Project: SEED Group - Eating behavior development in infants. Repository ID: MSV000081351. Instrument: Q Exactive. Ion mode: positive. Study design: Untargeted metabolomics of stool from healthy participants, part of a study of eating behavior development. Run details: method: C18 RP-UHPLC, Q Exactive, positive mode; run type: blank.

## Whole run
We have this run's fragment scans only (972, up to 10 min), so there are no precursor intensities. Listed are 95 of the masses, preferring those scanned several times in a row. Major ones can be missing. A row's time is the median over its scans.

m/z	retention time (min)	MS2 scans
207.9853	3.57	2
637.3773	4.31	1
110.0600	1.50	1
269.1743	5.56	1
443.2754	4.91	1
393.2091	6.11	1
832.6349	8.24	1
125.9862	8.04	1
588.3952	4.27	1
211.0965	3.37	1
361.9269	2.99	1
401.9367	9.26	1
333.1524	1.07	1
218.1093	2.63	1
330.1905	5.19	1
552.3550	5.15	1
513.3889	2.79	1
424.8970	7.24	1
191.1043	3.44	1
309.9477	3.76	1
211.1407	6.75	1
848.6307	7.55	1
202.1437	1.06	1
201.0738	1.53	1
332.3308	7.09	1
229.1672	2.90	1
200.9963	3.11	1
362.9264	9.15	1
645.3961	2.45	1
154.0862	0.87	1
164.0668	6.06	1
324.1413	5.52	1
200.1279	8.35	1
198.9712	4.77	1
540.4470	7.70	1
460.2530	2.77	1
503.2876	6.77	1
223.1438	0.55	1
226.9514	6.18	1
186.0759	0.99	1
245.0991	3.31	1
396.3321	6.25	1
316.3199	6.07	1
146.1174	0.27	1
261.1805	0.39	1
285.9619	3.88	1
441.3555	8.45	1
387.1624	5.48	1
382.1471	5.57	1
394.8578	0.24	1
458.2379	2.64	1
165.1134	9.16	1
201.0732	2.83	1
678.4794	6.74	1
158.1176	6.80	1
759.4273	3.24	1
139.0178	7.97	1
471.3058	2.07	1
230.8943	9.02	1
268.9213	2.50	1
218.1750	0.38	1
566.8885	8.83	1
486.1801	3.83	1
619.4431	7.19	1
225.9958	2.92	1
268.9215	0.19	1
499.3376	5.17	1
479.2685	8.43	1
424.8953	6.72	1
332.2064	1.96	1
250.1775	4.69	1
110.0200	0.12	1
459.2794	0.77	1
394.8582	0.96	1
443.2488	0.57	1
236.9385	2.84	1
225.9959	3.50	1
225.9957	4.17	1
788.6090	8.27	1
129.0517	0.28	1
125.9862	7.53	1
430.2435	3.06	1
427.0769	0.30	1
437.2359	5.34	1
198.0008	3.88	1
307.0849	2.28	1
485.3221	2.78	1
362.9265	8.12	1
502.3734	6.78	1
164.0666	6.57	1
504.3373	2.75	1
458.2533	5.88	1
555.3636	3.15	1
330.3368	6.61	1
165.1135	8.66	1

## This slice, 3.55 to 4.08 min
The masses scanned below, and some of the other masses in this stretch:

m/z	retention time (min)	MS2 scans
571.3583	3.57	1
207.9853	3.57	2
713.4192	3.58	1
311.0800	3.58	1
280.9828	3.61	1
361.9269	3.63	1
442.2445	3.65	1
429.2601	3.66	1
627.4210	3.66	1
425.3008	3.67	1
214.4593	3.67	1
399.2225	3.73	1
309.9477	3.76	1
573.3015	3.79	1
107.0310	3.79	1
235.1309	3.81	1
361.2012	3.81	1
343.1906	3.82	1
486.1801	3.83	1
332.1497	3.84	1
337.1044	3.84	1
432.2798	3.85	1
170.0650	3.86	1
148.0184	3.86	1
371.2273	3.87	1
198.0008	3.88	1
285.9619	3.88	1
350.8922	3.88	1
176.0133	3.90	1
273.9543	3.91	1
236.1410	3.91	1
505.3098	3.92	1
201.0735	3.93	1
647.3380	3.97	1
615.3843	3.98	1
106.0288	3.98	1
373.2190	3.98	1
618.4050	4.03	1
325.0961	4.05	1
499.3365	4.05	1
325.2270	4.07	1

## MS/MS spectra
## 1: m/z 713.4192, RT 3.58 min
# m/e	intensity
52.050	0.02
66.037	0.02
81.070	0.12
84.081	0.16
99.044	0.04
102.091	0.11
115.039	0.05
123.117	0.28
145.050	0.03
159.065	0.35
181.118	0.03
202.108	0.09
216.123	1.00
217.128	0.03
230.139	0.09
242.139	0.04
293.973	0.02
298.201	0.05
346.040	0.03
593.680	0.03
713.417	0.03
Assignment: Tentative composition C36H61N2O12+. Confidence 0.67.
Assigned peaks: 81.070 = C6H9+ | 84.081 = C5H10N+ | 99.044 = C5H7O2+ | 102.091 = C5H12NO+ | 115.039 = C5H7O3+ | 123.117 = C9H15+ | 159.065 = C7H11O4+ | 202.108 = C9H16NO4+ | 216.123 = C10H18NO4+ | 230.139 = C11H20NO4+ | 298.201 = C16H28NO4+ | 713.417 = C36H61N2O12+ (precursor)

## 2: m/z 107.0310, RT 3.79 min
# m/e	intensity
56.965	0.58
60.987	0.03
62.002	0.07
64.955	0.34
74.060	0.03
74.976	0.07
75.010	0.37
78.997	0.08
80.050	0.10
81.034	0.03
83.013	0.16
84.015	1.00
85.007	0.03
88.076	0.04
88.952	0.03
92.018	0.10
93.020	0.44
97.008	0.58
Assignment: No formula scored well. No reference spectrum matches.

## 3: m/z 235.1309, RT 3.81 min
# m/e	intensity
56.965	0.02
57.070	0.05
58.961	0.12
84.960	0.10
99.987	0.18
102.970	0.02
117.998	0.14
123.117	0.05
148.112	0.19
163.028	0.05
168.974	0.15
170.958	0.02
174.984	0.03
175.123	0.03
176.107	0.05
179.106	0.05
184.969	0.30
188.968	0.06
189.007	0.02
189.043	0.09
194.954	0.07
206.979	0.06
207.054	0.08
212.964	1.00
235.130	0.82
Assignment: Tentative composition C12H20NaO3+. A better scan would help confirm this. Some main peaks are unassigned, so the spectrum may be mixed.

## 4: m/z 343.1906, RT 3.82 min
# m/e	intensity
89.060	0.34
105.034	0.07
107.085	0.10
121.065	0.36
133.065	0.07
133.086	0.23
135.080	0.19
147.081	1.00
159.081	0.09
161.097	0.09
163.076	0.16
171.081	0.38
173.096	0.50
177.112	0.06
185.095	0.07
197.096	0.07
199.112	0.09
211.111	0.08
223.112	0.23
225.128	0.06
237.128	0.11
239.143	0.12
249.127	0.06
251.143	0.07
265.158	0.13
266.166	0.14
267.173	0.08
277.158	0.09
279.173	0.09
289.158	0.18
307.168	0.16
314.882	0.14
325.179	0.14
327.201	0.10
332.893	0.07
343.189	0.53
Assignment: Ion formula C21H27O4+; adduct and structure open. Confidence 1.00.
Assigned peaks: 105.034 = C7H5O+ | 107.085 = C8H11+ | 121.065 = C8H9O+ | 133.065 = C9H9O+ | 135.080 = C9H11O+ | 147.081 = C10H11O+ | 159.081 = C11H11O+ | 161.097 = C11H13O+ | 163.076 = C10H11O2+ | 171.081 = C12H11O+ | 173.096 = C12H13O+ | 185.095 = C13H13O+ | 197.096 = C14H13O+ | 199.112 = C14H15O+ | 211.111 = C15H15O+ | 223.112 = C16H15O+ | 225.128 = C16H17O+ | 237.128 = C17H17O+ | 239.143 = C17H19O+ | 249.127 = C18H17O+ | 251.143 = C18H19O+ (C3H8O3 lost) | 265.158 = C19H21O+ (C2H6O3 lost) | 266.166 = C19H22O+• | 267.173 = C19H23O+ (C2H4O3 lost) | 277.158 = C20H21O+ | 279.173 = C20H23O+ (CH2O2 + H2O lost) | 289.158 = C21H21O+ (3 H2O lost) | 307.168 = C21H23O2+ (2 H2O lost) | 325.179 = C21H25O3+ (H2O lost) | 343.189 = C21H27O4+ (precursor)
Possible structures (probability): prednisolone, CC12C=CC(=O)C=C1CCC1C2C(O)CC2(C)C1CCC2(O)C(=O)CO as [M+H-H2O]+: 0.14 | CC12C=CC(=O)CC1=CCC1C2=CCC2(C)C1CCC2(O)C(=O)CO as [M+H]+: 0.11 | CC12C=CC(=O)C=C1CCC1C2C(O)CC2(C)C(C(=O)CO)=CCC12 as [M+H]+: 0.07 | CC12C=CC(=O)C=C1CCC1C2C(O)CC2(C)C1CCC21OCC1=O as [M+H]+: 0.03 | not listed: 0.65

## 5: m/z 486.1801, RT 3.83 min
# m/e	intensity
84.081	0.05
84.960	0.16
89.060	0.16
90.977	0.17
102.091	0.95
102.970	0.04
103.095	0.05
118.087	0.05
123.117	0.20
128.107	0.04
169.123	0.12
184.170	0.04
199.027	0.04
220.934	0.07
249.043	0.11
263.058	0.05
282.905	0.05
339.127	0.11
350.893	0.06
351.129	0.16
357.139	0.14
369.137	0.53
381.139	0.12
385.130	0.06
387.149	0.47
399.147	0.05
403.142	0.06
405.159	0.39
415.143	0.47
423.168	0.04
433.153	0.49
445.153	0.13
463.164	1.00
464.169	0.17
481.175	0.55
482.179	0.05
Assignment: Losses from the precursor: C5H7NO3 to 357.139. Small ions: 169.123 C10H17O2+, 123.117 C9H15+, 118.087 C5H12NO2+, 102.091 C5H12NO+, 89.060 C4H9O2+, 84.081 C5H10N+. Possible markers: 89.060 (polyethylene glycol unit). No formula scored well. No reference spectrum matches.

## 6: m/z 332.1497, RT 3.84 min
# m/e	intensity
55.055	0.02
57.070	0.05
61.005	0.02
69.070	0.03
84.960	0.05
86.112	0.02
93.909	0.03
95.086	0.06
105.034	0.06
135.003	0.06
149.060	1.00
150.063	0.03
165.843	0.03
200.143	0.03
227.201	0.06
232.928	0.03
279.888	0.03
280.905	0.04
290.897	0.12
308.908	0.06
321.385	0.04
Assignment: Likely Diethylene glycol dibenzoate, O=C(OCCOCCOC(=O)c1ccccc1)c1ccccc1 (C18H18O5, [M+NH4]+). A better scan would help confirm this. Confidence 0.74.
Assigned peaks: 57.070 = C4H9+ | 95.086 = C7H11+ | 105.034 = C7H5O+ benzoyl | 149.060 = C9H9O2+ (*CCOC(=O)c1ccccc1)
Possible structures for C18H18O5 [M+NH4]+ (probability): Diethylene glycol dibenzoate, O=C(OCCOCCOC(=O)c1ccccc1)c1ccccc1: 0.74 | not listed: 0.26

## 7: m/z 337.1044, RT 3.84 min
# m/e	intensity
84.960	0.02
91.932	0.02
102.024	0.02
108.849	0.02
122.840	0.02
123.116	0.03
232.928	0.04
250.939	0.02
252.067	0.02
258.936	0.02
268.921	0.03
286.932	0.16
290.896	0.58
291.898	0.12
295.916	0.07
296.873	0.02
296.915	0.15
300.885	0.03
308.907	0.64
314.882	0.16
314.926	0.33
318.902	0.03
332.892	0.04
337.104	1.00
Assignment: Ion formula C18H18NaO5+; adduct and structure open. This ion alone may not settle the call. Some main peaks are unassigned, so the spectrum may be mixed.

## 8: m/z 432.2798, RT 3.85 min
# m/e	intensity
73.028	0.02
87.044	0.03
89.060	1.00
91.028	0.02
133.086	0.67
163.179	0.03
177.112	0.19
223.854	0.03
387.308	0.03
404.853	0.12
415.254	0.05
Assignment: Likely Nonaethylene glycol, OCCOCCOCCOCCOCCOCCOCCOCCOCCO (C18H38O10, [M+NH4]+). Confidence 0.87. Likely class: Organooxygen compounds.
Assigned peaks: 89.060 = C4H9O2+ (*CCOCCO) | 133.086 = C6H13O3+ (*CCOCCOCCO) | 177.112 = C8H17O4+ (*CCOCCOCCOCCO) | 415.254 = C18H39O10+ (NH3 lost)
Possible structures for C18H38O10 [M+NH4]+ (probability): Nonaethylene glycol, OCCOCCOCCOCCOCCOCCOCCOCCOCCO: 0.87 | not listed: 0.13

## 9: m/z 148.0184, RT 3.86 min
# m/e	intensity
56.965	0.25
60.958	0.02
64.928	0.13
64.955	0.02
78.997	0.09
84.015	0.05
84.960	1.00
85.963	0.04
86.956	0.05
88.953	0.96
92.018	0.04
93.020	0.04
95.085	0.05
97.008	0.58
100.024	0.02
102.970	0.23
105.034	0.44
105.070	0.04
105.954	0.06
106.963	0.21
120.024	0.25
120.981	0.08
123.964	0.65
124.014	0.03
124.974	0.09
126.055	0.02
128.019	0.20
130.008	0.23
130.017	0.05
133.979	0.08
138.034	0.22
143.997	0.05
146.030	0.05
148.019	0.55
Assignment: Losses from the precursor: H2O to 130.008, CO to 120.024. No formula scored well. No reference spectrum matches.

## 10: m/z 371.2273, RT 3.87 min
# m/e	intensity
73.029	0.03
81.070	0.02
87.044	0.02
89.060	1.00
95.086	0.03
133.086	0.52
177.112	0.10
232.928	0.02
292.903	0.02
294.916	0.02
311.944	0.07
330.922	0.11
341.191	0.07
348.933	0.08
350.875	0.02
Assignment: Likely Octaethylene glycol, OCCOCCOCCOCCOCCOCCOCCOCCO (C16H34O9, [M+H]+). Confidence 0.88. Likely class: Organooxygen compounds.
Assigned peaks: 89.060 = C4H9O2+ (*CCOCCO) | 133.086 = C6H13O3+ (*CCOCCOCCO) | 177.112 = C8H17O4+ (*CCOCCOCCOCCO)
Possible structures for C16H34O9 [M+H]+ (probability): Octaethylene glycol, OCCOCCOCCOCCOCCOCCOCCOCCO: 0.88 | not listed: 0.12

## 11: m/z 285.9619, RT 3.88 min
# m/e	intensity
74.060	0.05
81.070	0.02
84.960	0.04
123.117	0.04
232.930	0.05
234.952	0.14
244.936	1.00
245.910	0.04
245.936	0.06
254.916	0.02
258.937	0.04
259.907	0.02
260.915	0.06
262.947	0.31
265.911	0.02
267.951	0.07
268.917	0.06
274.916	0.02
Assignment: Reads as inorganic or metal-containing ion. Confidence 0.80.

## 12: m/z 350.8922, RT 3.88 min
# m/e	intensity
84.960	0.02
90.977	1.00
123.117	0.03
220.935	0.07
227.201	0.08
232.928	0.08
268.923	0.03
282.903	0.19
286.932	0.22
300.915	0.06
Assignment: Reads as inorganic or metal-containing ion. Confidence 0.80.

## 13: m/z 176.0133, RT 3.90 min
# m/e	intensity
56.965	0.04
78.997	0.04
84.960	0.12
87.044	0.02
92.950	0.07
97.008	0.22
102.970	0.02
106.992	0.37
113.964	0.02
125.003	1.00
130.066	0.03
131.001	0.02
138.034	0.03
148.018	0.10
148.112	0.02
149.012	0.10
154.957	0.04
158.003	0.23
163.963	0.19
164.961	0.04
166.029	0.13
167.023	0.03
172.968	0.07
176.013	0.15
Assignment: Probably not a sample metabolite as such: calcium adduct ion, CaC6H6N3O+. Confidence 0.83.

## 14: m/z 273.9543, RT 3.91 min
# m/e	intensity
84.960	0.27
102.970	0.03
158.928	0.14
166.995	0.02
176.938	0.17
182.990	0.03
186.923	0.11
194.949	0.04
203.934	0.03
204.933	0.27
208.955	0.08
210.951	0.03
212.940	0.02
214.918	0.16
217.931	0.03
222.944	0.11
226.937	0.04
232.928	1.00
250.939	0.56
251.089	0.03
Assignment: Reads as inorganic or metal-containing ion. Confidence 0.80.

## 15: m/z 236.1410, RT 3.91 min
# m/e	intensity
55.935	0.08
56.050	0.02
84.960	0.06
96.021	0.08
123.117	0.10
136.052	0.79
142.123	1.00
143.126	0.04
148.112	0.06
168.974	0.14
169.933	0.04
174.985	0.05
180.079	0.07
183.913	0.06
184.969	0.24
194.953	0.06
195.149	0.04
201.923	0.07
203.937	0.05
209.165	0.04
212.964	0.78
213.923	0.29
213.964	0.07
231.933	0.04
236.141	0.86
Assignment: Tentative composition C11H23ClNO2+. A better scan would help confirm this. Confidence 0.71.
Assigned peaks: 96.021 = C2H7ClNO+ | 123.117 = C9H15+ | 136.052 = C5H11ClNO+ | 142.123 = C8H16NO+ (C3H7ClO lost) | 180.079 = C7H15ClNO2+ (C4H8 lost) | 236.141 = C11H23ClNO2+ (precursor)
Possible structures for C11H22ClNO2 [M+H]+ (probability): CC1(C)CC(O)CC(C)(C)N1OCCCl (in silico): 0.12 | not listed: 0.88

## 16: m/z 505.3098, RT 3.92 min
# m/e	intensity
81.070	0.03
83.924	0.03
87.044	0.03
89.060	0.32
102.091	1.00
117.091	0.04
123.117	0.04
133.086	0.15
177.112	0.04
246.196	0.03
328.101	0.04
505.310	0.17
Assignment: Small ions: 102.091 C5H12NO+, 89.060 C4H9O2+. Possible markers: 89.060 (polyethylene glycol unit). No formula scored well. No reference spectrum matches.

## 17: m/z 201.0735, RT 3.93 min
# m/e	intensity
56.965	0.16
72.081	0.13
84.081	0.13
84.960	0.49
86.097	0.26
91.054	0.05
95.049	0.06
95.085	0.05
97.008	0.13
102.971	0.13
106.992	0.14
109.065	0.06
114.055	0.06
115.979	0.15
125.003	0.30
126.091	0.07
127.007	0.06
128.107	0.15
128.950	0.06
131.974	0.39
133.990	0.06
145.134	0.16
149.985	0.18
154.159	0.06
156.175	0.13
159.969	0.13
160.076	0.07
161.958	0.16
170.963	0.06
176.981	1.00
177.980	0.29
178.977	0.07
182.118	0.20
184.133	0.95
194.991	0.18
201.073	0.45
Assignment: Small ions: 91.054 C7H7+. No formula scored well. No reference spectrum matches.

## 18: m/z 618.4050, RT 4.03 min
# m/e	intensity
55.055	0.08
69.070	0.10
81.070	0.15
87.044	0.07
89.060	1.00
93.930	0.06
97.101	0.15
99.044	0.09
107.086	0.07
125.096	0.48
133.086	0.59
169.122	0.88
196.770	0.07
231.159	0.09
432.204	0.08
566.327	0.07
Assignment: C28H60NO13+; most likely C28H56O13 as [M+NH4]+. No structure assigned. Confidence 0.96.
Assigned peaks: 55.055 = C4H7+ | 69.070 = C5H9+ | 81.070 = C6H9+ | 87.044 = C4H7O2+ | 89.060 = C4H9O2+ | 97.101 = C7H13+ | 99.044 = C5H7O2+ | 107.086 = C8H11+ | 125.096 = C8H13O+ | 133.086 = C6H13O3+ | 169.122 = C10H17O2+ | 231.159 = C12H23O4+

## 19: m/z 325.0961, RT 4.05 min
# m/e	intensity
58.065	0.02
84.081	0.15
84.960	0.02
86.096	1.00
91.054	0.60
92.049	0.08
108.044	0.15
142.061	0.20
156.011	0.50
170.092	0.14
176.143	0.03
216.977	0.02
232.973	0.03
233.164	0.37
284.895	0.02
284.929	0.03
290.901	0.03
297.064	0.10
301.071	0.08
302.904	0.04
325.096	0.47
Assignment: C13H17N4O4S+; most likely C13H16N4O4S as [M+H]+. No structure assigned. Confidence 0.99.
Assigned peaks: 84.081 = C5H10N+ | 86.096 = C5H12N+ | 91.054 = C7H7+ | 92.049 = C6H6N+ | 108.044 = C6H6NO+ | 142.061 = C5H8N3O2+ | 156.011 = C6H6NO2S+ | 170.092 = C7H12N3O2+ | 297.064 = C11H13N4O4S+ (C2H4 lost) | 325.096 = C13H17N4O4S+ (precursor)

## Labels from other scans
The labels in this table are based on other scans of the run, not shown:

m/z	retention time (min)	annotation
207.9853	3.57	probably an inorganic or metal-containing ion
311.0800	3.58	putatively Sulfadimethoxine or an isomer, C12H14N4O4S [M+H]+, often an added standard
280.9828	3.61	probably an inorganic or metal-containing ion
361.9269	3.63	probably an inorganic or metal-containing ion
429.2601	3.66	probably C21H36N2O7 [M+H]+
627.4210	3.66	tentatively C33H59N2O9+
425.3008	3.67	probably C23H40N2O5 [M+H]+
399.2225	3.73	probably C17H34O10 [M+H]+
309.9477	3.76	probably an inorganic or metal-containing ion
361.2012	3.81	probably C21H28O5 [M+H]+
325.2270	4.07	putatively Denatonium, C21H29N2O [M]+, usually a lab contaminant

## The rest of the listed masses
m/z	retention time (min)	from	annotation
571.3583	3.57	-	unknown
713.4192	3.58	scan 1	tentatively C36H61N2O12+
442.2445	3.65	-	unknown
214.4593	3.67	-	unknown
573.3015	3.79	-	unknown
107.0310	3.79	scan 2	unknown
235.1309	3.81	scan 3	tentatively C12H20NaO3+ (the spectrum may be mixed)
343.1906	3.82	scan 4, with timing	probably [M+H-H2O]+ of the molecule that gives 361.2012 (C21H28O5)
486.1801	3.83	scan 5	unknown
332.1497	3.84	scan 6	likely Diethylene glycol dibenzoate, C18H18O5 [M+NH4]+, usually a lab contaminant
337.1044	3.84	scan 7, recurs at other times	probably C18H18NaO5+ (the spectrum may be mixed) (perhaps background, or a peak's tail)
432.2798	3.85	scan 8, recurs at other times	likely Nonaethylene glycol, C18H38O10 [M+NH4]+, usually a lab contaminant (perhaps background, or a peak's tail)
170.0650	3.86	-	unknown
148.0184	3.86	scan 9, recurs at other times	unknown (perhaps background, or a peak's tail)
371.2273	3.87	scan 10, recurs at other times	likely Octaethylene glycol, C16H34O9 [M+H]+, usually a lab contaminant (perhaps background, or a peak's tail)
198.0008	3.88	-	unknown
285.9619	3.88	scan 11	probably an inorganic or metal-containing ion
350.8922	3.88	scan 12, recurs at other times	probably an inorganic or metal-containing ion (perhaps background, or a peak's tail)
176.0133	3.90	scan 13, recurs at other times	probably a calcium adduct ion (perhaps background, or a peak's tail)
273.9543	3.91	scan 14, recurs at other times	probably an inorganic or metal-containing ion (perhaps background, or a peak's tail)
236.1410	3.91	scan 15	tentatively C11H23ClNO2+
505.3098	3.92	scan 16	unknown
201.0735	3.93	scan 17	unknown
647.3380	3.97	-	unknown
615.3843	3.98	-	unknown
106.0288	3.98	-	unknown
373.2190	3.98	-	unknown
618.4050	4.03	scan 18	probably C28H56O13 [M+NH4]+
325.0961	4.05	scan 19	probably C13H16N4O4S [M+H]+
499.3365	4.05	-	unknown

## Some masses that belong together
- At 3.81 min, 2 masses probably come from one molecule, C21H28O5: 361.2012 [M+H]+ and 343.1906 [M+H-H2O]+.